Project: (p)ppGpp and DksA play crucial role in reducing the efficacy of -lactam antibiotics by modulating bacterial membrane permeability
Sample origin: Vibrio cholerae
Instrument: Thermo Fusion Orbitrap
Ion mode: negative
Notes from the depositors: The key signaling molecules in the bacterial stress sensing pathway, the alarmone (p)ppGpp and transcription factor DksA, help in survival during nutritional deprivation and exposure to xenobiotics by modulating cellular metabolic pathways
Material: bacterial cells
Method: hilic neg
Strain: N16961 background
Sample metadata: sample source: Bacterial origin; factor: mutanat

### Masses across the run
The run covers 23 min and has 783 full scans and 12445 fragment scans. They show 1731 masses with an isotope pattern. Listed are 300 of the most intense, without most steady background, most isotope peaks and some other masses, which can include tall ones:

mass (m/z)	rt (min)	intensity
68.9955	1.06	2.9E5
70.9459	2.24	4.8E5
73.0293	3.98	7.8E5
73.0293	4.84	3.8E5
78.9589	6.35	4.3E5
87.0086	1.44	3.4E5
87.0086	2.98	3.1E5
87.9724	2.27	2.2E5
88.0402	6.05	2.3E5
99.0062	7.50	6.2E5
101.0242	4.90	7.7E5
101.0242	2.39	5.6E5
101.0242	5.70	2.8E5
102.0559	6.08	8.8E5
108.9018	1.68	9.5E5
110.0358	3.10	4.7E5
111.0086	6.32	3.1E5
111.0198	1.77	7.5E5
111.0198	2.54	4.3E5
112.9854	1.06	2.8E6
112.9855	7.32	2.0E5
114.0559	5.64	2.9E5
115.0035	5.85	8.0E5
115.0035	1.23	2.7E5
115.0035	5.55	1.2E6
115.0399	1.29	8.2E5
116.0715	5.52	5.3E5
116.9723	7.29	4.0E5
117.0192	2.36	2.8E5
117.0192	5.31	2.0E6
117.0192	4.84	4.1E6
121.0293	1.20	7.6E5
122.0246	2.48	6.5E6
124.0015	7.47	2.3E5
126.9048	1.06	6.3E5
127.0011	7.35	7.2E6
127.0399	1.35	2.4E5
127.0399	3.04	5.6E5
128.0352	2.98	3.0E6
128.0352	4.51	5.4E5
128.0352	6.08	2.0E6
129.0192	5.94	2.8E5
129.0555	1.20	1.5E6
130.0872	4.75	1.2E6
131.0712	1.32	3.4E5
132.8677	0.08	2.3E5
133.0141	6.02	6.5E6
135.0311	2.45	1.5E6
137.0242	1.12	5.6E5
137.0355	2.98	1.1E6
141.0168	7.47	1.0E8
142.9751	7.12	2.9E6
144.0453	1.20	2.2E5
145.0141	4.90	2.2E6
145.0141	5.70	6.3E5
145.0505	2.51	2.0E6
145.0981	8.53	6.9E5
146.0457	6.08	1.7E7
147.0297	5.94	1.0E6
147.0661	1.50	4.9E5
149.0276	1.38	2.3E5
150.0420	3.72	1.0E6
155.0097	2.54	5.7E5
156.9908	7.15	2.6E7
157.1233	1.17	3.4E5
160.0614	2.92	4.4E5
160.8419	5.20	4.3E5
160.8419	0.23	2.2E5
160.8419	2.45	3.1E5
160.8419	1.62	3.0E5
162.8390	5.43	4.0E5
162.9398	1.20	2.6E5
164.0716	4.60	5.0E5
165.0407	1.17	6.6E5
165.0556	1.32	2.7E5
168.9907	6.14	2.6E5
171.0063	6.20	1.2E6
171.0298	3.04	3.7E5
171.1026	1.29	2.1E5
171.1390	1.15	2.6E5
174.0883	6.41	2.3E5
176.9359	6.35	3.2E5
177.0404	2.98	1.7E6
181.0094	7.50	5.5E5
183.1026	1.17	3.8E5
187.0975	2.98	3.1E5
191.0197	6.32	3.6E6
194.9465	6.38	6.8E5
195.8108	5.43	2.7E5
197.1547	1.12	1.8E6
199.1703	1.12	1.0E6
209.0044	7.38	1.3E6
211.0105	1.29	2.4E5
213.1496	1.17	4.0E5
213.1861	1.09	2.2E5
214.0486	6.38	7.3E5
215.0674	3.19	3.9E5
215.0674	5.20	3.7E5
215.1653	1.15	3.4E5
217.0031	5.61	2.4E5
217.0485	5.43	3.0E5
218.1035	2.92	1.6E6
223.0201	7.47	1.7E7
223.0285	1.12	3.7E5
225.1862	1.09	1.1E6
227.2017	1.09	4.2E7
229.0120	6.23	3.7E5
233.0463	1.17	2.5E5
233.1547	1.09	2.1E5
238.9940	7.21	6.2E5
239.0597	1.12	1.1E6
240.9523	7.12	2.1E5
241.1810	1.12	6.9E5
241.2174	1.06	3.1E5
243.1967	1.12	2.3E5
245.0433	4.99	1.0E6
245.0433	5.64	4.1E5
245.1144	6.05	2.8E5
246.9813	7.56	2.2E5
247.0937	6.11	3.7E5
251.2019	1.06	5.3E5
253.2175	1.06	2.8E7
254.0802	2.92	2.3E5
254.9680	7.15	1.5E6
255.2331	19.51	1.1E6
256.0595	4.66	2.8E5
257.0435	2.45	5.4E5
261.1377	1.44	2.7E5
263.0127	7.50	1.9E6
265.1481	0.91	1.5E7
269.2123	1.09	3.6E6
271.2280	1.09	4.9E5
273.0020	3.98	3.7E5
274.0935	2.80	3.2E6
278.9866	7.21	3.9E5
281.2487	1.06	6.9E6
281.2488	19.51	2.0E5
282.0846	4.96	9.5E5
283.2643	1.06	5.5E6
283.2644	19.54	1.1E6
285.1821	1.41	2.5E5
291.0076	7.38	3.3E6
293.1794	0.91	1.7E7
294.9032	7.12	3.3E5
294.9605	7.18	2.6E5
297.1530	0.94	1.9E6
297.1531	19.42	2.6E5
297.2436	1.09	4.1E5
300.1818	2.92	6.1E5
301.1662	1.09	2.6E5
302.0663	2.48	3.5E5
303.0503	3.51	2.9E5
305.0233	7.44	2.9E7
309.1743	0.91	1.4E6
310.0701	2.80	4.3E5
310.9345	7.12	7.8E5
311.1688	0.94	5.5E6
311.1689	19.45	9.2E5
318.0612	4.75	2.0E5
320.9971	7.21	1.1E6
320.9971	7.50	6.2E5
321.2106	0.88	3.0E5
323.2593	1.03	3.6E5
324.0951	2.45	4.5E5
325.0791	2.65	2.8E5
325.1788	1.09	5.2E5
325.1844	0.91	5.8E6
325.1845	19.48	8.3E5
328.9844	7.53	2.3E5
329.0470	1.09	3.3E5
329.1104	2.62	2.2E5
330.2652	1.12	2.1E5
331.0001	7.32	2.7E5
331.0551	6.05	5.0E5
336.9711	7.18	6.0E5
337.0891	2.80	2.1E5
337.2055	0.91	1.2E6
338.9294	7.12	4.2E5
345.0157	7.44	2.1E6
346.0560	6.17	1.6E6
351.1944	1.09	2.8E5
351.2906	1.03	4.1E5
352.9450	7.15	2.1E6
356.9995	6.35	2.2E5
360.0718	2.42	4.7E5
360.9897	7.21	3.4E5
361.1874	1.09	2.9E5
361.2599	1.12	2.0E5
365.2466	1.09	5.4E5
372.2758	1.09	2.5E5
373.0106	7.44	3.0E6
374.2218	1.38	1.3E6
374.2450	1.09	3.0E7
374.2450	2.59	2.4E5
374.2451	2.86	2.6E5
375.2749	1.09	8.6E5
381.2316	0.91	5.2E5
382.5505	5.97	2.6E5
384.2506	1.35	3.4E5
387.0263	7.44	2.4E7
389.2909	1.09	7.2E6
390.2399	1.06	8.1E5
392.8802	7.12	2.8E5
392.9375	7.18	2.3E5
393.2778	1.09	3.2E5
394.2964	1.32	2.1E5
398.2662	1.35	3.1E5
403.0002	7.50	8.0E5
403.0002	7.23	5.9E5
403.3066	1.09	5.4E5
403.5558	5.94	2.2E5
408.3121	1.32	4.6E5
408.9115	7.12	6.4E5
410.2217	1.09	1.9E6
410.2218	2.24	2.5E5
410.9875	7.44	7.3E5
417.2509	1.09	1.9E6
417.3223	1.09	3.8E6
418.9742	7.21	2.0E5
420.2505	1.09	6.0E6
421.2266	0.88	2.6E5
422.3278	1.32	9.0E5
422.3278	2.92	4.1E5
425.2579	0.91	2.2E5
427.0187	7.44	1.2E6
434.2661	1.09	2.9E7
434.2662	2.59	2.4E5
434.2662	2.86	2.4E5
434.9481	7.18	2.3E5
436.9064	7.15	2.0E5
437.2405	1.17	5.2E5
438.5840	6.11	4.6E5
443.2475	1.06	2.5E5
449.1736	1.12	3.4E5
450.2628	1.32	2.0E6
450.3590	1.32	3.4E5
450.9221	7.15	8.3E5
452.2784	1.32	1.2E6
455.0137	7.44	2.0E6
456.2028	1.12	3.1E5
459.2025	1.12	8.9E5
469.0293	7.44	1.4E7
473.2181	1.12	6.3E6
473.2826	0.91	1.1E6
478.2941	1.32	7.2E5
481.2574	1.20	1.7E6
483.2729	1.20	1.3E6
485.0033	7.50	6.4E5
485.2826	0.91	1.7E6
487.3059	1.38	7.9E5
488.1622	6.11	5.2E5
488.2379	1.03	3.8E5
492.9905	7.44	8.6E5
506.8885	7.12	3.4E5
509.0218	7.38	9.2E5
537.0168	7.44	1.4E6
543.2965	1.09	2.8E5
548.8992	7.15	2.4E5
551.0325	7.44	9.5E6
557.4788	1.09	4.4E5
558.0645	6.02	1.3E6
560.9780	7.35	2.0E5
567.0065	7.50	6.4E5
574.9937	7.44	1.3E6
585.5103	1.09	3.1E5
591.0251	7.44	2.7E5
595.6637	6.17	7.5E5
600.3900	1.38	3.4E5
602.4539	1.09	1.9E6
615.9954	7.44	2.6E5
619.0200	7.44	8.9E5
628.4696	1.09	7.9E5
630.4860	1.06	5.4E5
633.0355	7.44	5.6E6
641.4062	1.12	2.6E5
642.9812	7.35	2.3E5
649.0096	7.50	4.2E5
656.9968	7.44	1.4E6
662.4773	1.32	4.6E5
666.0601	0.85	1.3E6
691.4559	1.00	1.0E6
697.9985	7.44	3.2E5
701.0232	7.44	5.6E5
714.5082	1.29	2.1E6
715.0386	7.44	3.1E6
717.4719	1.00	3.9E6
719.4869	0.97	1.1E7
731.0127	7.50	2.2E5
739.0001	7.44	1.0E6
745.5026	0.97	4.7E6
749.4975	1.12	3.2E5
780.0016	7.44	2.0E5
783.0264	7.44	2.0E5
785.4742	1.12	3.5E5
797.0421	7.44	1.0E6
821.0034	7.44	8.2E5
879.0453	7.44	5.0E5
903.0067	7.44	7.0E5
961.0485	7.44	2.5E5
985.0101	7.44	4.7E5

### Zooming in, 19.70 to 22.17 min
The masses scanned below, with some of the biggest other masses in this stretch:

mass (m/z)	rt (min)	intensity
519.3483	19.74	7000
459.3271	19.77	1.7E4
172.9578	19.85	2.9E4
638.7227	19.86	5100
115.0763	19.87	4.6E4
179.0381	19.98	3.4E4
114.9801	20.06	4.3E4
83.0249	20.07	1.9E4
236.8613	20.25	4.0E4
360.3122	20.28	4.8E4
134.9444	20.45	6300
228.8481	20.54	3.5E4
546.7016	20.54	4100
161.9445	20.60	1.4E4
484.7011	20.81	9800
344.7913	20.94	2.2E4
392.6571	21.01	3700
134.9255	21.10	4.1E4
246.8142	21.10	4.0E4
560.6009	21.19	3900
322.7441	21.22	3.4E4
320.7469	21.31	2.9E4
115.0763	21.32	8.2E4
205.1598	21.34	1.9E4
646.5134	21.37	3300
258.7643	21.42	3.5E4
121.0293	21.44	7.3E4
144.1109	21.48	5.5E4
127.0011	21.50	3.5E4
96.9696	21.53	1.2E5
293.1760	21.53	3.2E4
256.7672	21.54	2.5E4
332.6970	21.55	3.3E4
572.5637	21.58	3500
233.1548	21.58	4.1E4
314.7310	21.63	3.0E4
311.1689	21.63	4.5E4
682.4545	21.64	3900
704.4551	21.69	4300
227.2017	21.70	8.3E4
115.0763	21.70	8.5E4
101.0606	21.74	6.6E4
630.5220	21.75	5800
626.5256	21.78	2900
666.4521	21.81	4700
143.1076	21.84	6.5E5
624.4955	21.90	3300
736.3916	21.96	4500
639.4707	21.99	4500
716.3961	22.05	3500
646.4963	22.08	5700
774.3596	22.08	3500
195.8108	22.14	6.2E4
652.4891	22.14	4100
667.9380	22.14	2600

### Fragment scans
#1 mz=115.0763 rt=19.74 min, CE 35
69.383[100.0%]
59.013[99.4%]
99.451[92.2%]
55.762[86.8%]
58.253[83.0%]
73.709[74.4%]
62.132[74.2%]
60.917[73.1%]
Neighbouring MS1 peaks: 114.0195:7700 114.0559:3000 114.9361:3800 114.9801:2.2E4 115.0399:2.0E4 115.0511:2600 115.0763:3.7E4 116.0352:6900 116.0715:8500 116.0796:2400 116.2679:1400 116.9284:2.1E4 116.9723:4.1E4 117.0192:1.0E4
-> Ion formula probably C6H11O2-. A better scan would help confirm this. Much of the strong signal is not assigned to this ion. The spectrum may be mixed.

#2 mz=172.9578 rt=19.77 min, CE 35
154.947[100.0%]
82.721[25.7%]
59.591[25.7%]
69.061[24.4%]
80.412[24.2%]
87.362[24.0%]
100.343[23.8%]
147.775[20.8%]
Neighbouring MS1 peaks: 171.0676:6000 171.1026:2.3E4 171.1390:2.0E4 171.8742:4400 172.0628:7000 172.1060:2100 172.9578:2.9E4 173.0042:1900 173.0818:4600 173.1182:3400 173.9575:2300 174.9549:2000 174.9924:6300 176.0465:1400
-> Likely inorganic or metal-containing ion. A better scan would help confirm this. Confidence 0.78.

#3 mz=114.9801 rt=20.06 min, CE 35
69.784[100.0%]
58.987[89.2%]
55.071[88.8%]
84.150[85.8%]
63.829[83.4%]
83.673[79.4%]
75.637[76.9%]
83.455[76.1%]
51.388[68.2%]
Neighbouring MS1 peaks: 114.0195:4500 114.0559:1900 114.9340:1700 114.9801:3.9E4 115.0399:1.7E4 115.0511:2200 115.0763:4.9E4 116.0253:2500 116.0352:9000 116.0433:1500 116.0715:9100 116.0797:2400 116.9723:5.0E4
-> Ion formula probably CH4ClO4-. This ion alone may not settle the call. Much of the strong signal is not assigned to this ion. The spectrum may be mixed.

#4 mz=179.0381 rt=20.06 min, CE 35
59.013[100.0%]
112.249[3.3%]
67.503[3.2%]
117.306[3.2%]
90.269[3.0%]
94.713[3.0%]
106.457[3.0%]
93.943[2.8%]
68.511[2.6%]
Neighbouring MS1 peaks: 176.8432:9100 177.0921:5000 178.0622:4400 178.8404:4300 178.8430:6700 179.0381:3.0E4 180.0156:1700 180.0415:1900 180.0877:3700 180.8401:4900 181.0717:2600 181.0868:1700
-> Likely formula C6H12O4S ([M-H]-, ion C6H11O4S-). A better scan would help confirm this. Confidence 0.81.
Annotated peaks:
- m/z 59.013 C2H3O2-

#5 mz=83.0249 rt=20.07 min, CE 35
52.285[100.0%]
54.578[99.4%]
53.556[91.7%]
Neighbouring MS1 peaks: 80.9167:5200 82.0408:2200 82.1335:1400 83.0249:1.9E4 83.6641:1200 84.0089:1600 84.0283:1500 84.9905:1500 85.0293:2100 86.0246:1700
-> Ion formula probably C3H3N2O-. A better scan would help confirm this. Much of the strong signal is not assigned to this ion.

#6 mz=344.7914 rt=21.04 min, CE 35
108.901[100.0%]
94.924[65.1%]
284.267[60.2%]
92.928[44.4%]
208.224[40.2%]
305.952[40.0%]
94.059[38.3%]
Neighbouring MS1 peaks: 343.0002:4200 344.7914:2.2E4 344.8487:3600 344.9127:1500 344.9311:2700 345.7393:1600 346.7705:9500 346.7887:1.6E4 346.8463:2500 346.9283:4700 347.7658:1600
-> Likely inorganic or metal-containing ion. Confidence 0.65.

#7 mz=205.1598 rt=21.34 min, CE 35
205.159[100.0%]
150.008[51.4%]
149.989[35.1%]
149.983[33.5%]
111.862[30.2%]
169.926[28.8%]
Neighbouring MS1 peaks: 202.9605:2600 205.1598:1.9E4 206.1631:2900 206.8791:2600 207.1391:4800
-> Composition C14H21O-; not identified further. May be an in-source fragment. Much of the strong signal is not assigned to this ion.

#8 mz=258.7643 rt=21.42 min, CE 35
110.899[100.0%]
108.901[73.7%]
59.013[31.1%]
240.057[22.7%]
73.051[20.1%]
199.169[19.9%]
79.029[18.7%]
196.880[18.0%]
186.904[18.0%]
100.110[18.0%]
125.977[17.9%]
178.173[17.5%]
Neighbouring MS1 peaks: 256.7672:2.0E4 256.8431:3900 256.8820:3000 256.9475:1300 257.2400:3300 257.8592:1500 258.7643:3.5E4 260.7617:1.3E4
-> Likely inorganic or metal-containing ion. A better scan would help confirm this. Confidence 0.78.

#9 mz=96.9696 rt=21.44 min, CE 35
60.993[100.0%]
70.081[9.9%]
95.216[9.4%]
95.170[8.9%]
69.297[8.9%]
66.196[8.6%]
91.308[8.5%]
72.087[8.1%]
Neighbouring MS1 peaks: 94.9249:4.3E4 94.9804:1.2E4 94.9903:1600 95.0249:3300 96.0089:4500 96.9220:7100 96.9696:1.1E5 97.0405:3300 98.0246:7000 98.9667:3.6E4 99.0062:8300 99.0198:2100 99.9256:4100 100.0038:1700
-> Ion formula probably CH2ClO3-. A better scan would help confirm this. Confidence 0.88.
Annotated peaks:
- m/z 60.993 CHO3- loss of HCl
Ranked candidates:
- 0.20 Carbonic acid, O=C(O)O as [M+Cl]-
- 0.08 chloromethanetriol, OC(O)(O)Cl as [M-H]-
- 0.72 other

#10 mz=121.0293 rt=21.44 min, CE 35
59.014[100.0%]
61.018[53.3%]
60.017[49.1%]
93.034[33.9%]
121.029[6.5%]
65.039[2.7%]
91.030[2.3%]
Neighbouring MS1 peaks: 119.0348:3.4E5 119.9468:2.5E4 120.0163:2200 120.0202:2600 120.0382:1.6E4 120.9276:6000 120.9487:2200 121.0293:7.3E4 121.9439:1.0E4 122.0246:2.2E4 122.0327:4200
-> Likely formula C7H6O2 ([M-H]-, ion C7H5O2-).

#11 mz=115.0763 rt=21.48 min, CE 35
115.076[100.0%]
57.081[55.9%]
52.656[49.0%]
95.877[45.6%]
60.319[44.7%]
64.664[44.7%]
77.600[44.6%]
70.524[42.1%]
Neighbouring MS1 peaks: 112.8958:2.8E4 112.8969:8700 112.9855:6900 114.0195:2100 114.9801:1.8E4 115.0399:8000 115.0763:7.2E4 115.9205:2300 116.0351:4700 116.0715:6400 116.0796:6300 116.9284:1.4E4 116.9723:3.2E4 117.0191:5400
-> Ion formula probably C6H11O2-. A better scan would help confirm this. Much of the strong signal is not assigned to this ion.

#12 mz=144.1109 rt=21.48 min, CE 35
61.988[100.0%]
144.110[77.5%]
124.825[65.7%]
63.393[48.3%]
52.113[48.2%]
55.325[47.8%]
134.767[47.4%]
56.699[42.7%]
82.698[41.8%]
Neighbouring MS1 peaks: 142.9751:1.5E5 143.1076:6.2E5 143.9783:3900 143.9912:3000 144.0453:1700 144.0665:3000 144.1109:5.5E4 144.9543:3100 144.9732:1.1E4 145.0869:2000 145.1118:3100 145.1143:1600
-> Ion formula probably C8H15O2-. What was isolated is the M+1 isotope of that ion.

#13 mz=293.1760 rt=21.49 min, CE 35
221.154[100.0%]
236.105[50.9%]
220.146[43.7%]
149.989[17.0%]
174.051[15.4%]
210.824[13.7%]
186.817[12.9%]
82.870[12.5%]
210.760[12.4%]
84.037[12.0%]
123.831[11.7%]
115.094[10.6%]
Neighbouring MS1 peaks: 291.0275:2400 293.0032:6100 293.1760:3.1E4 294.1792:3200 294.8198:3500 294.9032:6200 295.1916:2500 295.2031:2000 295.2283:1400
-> Composition C17H25O4-; not identified further. A better scan would help confirm this. Confidence 0.98.
Annotated peaks:
- m/z 220.146 C14H20O2-•
- m/z 221.154 C14H21O2- loss of C3H4O2
- m/z 236.105 C13H16O4-•

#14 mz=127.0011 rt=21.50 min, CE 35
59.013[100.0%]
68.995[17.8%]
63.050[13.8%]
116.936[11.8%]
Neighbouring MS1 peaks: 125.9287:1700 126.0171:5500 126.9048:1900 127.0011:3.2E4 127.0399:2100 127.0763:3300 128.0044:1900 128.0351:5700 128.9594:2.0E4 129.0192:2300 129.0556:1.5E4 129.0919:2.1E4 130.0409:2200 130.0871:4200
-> Ion formula probably C3H2F3O2-. A better scan would help confirm this. Much of the strong signal is not assigned to this ion.

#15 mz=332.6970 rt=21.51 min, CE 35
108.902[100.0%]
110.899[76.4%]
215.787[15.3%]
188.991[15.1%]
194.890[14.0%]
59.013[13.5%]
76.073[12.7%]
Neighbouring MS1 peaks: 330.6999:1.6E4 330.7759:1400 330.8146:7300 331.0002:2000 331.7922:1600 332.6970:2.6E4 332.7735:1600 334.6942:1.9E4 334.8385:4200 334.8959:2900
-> Likely inorganic or metal-containing ion. A better scan would help confirm this. Confidence 0.78.

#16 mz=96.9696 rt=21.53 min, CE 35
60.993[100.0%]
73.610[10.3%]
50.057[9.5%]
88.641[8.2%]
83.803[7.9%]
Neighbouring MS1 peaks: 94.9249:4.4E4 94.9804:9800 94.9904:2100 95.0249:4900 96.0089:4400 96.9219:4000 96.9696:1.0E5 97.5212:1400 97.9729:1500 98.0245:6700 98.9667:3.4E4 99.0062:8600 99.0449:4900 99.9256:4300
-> Ion formula probably CH2ClO3-. A better scan would help confirm this. Confidence 0.88.
Annotated peaks:
- m/z 60.993 CHO3- loss of HCl
Ranked candidates:
- 0.20 Carbonic acid, O=C(O)O as [M+Cl]-
- 0.05 chloromethanetriol, OC(O)(O)Cl as [M-H]-
- 0.75 other

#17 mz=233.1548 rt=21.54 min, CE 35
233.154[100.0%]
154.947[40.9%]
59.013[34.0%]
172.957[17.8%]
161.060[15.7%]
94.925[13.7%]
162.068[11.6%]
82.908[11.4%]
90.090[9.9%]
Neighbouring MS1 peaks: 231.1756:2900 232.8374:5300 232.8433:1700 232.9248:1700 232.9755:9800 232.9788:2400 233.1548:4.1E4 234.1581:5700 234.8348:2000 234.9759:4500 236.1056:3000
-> Composition C15H21O2-; not identified further. A better scan would help confirm this.

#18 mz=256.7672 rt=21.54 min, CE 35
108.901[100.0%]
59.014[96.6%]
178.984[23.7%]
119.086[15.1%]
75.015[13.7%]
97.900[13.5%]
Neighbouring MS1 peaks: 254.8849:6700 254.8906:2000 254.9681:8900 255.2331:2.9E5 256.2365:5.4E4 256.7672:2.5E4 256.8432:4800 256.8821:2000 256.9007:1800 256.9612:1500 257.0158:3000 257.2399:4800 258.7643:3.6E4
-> No annotation. The spectrum may be mixed.

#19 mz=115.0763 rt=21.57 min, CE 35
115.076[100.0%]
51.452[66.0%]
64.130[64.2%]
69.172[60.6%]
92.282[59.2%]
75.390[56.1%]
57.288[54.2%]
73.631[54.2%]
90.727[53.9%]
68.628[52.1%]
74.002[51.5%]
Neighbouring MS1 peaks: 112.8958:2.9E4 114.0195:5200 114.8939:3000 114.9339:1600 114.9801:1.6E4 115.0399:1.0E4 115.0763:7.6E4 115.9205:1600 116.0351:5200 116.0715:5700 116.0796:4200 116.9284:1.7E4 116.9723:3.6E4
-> Ion formula probably C6H11O2-. A better scan would help confirm this. Much of the strong signal is not assigned to this ion.

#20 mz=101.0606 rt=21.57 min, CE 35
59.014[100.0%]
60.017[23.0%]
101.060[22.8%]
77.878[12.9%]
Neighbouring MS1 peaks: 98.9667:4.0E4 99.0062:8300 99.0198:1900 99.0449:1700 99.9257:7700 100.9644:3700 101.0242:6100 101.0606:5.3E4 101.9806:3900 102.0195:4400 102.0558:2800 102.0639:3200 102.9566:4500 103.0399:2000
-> Likely formula C5H10O2 ([M-H]-, ion C5H9O2-). A better scan would help confirm this. Confidence 0.83.
Annotated peaks:
- m/z 59.014 C2H3O2- loss of C3H6
- m/z 101.060 C5H9O2- precursor

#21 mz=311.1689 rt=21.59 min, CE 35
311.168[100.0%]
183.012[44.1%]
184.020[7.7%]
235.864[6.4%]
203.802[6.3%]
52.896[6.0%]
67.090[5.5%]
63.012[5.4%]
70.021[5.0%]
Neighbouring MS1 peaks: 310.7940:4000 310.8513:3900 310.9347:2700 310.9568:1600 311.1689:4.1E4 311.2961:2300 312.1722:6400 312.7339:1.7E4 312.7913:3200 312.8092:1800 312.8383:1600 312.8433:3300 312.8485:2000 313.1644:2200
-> Ion formula probably C17H27O3S-. Confidence 0.55.
Annotated peaks:
- m/z 183.012 C8H7O3S-
- m/z 184.020 C8H8O3S-•
- m/z 311.168 C17H27O3S- precursor
Ranked candidates for C17H28O3S [M-H]-:
- 0.16 4-undecan-3-ylbenzenesulfonic acid, CCCCCCCCC(CC)c1ccc(S(=O)(=O)O)cc1
- 0.06 C11-LAS, CCCCCCC(CCCC)c1ccc(S(=O)(=O)O)cc1
- 0.06 4-undecylbenzenesulfonic acid, CCCCCCCCCCCc1ccc(S(=O)(=O)O)cc1
- 0.04 4-undecan-2-ylbenzenesulfonic acid, CCCCCCCCCC(C)c1ccc(S(=O)(=O)O)cc1
- 0.68 other

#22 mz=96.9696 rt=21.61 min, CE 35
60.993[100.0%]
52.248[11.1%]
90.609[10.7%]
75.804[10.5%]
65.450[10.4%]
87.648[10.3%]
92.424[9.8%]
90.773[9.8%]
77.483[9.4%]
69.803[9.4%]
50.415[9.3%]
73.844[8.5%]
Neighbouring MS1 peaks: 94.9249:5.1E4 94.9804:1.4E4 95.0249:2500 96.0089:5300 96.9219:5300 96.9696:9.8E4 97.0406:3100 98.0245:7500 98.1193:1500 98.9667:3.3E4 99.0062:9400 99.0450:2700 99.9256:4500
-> Ion formula probably CH2ClO3-. A better scan would help confirm this. Confidence 0.88.
Annotated peaks:
- m/z 60.993 CHO3- loss of HCl
Ranked candidates:
- 0.20 Carbonic acid, O=C(O)O as [M+Cl]-
- 0.06 chloromethanetriol, OC(O)(O)Cl as [M-H]-
- 0.74 other

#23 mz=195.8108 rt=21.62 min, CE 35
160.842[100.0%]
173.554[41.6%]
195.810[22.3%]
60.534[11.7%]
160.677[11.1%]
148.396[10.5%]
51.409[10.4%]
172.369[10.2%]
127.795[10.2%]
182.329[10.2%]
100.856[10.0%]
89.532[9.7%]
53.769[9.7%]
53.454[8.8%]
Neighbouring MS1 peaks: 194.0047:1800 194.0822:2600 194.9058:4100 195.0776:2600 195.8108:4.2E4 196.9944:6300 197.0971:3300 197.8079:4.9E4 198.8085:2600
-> Likely inorganic or metal-containing ion. A better scan would help confirm this. Confidence 0.78.

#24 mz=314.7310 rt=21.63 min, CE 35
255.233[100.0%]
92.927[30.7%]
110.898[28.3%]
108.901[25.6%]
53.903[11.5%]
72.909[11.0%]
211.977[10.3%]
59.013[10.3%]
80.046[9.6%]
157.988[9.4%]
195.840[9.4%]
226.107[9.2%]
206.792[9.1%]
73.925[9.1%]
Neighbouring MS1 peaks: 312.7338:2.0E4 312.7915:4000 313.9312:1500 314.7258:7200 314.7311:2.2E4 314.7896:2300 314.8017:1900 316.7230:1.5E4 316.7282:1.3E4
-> Likely inorganic or metal-containing ion. Confidence 0.80.

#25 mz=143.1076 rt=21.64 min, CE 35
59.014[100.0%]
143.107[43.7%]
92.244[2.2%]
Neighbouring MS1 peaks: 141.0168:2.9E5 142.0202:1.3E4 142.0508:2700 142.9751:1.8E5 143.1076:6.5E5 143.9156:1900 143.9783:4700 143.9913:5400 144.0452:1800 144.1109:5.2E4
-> Likely formula C8H16O2 ([M-H]-, ion C8H15O2-). A better scan would help confirm this. Confidence 0.73.
Annotated peaks:
- m/z 59.014 C2H3O2- loss of C6H12
- m/z 143.107 C8H15O2- precursor
Ranked candidates for C8H16O2 [M-H]-:
- 0.22 Hexyl acetate, CCCCCCOC(C)=O
- 0.78 other

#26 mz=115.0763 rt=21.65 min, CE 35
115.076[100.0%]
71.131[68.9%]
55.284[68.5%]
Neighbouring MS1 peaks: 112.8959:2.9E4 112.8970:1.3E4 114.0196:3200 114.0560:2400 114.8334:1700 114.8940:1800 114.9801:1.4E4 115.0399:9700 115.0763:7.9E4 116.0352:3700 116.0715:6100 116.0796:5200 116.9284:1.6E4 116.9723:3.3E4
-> Ion formula probably C6H11O2-. A better scan would help confirm this. Much of the strong signal is not assigned to this ion.

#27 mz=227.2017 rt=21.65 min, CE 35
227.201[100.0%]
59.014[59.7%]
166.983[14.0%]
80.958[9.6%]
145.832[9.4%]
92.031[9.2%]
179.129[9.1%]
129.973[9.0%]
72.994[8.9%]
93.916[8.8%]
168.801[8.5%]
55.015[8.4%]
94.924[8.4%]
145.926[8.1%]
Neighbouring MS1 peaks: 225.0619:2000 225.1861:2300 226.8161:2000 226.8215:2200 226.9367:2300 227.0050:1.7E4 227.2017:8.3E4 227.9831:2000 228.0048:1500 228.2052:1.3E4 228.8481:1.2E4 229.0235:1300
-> Likely formula C14H28O2 ([M-H]-, ion C14H27O2-).

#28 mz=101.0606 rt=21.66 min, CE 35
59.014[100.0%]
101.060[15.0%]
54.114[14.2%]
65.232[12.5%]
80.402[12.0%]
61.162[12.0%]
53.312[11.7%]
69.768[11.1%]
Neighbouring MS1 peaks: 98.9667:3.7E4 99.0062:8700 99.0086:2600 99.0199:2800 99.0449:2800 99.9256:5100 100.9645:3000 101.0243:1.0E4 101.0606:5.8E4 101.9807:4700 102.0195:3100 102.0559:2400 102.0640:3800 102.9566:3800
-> Likely formula C5H10O2 ([M-H]-, ion C5H9O2-). A better scan would help confirm this. Confidence 0.80.
Annotated peaks:
- m/z 59.014 C2H3O2- loss of C3H6
- m/z 101.060 C5H9O2- precursor

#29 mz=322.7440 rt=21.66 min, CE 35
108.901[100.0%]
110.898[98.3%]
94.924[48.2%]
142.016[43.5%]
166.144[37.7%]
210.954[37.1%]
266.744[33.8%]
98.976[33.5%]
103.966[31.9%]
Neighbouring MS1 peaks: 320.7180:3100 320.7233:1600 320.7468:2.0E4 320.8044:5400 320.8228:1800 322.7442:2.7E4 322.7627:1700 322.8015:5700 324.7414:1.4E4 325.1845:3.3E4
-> Likely inorganic or metal-containing ion. Confidence 0.65.

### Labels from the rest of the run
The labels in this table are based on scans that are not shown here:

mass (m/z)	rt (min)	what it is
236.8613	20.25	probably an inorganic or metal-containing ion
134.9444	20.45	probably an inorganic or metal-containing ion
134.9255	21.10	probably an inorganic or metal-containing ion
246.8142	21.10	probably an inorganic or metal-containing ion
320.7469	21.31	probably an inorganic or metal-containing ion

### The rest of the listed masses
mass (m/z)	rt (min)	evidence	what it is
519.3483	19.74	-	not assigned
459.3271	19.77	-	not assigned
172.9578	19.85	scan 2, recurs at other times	probably an inorganic or metal-containing ion (perhaps background, or a peak's tail)
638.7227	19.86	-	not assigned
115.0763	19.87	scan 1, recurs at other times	tentatively C6H11O2- (the spectrum may be mixed) (perhaps background, or a peak's tail)
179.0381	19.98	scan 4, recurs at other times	probably C6H12O4S [M-H]- (perhaps background, or a peak's tail)
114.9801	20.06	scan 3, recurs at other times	tentatively CH4ClO4- (the spectrum may be mixed) (perhaps background, or a peak's tail)
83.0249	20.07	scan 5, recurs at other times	tentatively C3H3N2O- (the spectrum may be mixed) (perhaps background, or a peak's tail)
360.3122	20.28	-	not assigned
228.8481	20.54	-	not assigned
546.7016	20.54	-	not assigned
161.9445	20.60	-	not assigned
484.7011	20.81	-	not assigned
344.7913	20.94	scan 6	probably an inorganic or metal-containing ion
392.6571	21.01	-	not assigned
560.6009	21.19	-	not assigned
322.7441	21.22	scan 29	probably an inorganic or metal-containing ion
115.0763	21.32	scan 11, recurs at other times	tentatively C6H11O2- (the spectrum may be mixed) (perhaps background, or a peak's tail)
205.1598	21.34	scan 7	probably C14H21O- (the spectrum may be mixed)
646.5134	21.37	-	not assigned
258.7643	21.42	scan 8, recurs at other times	probably an inorganic or metal-containing ion (perhaps background, or a peak's tail)
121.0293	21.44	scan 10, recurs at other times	probably C7H6O2 [M-H]- (perhaps background, or a peak's tail)
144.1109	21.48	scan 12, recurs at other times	perhaps an isotope peak of C8H15O2- (perhaps background, or a peak's tail)
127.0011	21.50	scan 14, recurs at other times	tentatively C3H2F3O2- (the spectrum may be mixed) (perhaps background, or a peak's tail)
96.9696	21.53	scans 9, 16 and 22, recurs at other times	tentatively CH2ClO3- (perhaps background, or a peak's tail)
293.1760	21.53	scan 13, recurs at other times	probably C17H25O4- (perhaps background, or a peak's tail)
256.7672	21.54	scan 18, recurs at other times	not assigned (perhaps background, or a peak's tail)
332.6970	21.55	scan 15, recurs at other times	probably an inorganic or metal-containing ion (perhaps background, or a peak's tail)
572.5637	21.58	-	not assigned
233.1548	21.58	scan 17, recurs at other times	probably C15H21O2- (perhaps background, or a peak's tail)
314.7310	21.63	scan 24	probably an inorganic or metal-containing ion
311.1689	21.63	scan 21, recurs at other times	tentatively C17H27O3S- (perhaps background, or a peak's tail)
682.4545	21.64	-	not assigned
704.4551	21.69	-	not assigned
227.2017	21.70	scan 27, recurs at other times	probably C14H28O2 [M-H]- (perhaps background, or a peak's tail)
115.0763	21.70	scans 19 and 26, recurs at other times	tentatively C6H11O2- (the spectrum may be mixed) (perhaps background, or a peak's tail)
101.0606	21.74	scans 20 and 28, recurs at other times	probably C5H10O2 [M-H]- (perhaps background, or a peak's tail)
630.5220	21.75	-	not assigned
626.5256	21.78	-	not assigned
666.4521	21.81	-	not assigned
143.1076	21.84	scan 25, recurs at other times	probably C8H16O2 [M-H]- (perhaps background, or a peak's tail)
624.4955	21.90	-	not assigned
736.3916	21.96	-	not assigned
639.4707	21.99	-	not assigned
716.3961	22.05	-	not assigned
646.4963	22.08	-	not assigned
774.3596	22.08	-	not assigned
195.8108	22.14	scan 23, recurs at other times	probably an inorganic or metal-containing ion (perhaps background, or a peak's tail)
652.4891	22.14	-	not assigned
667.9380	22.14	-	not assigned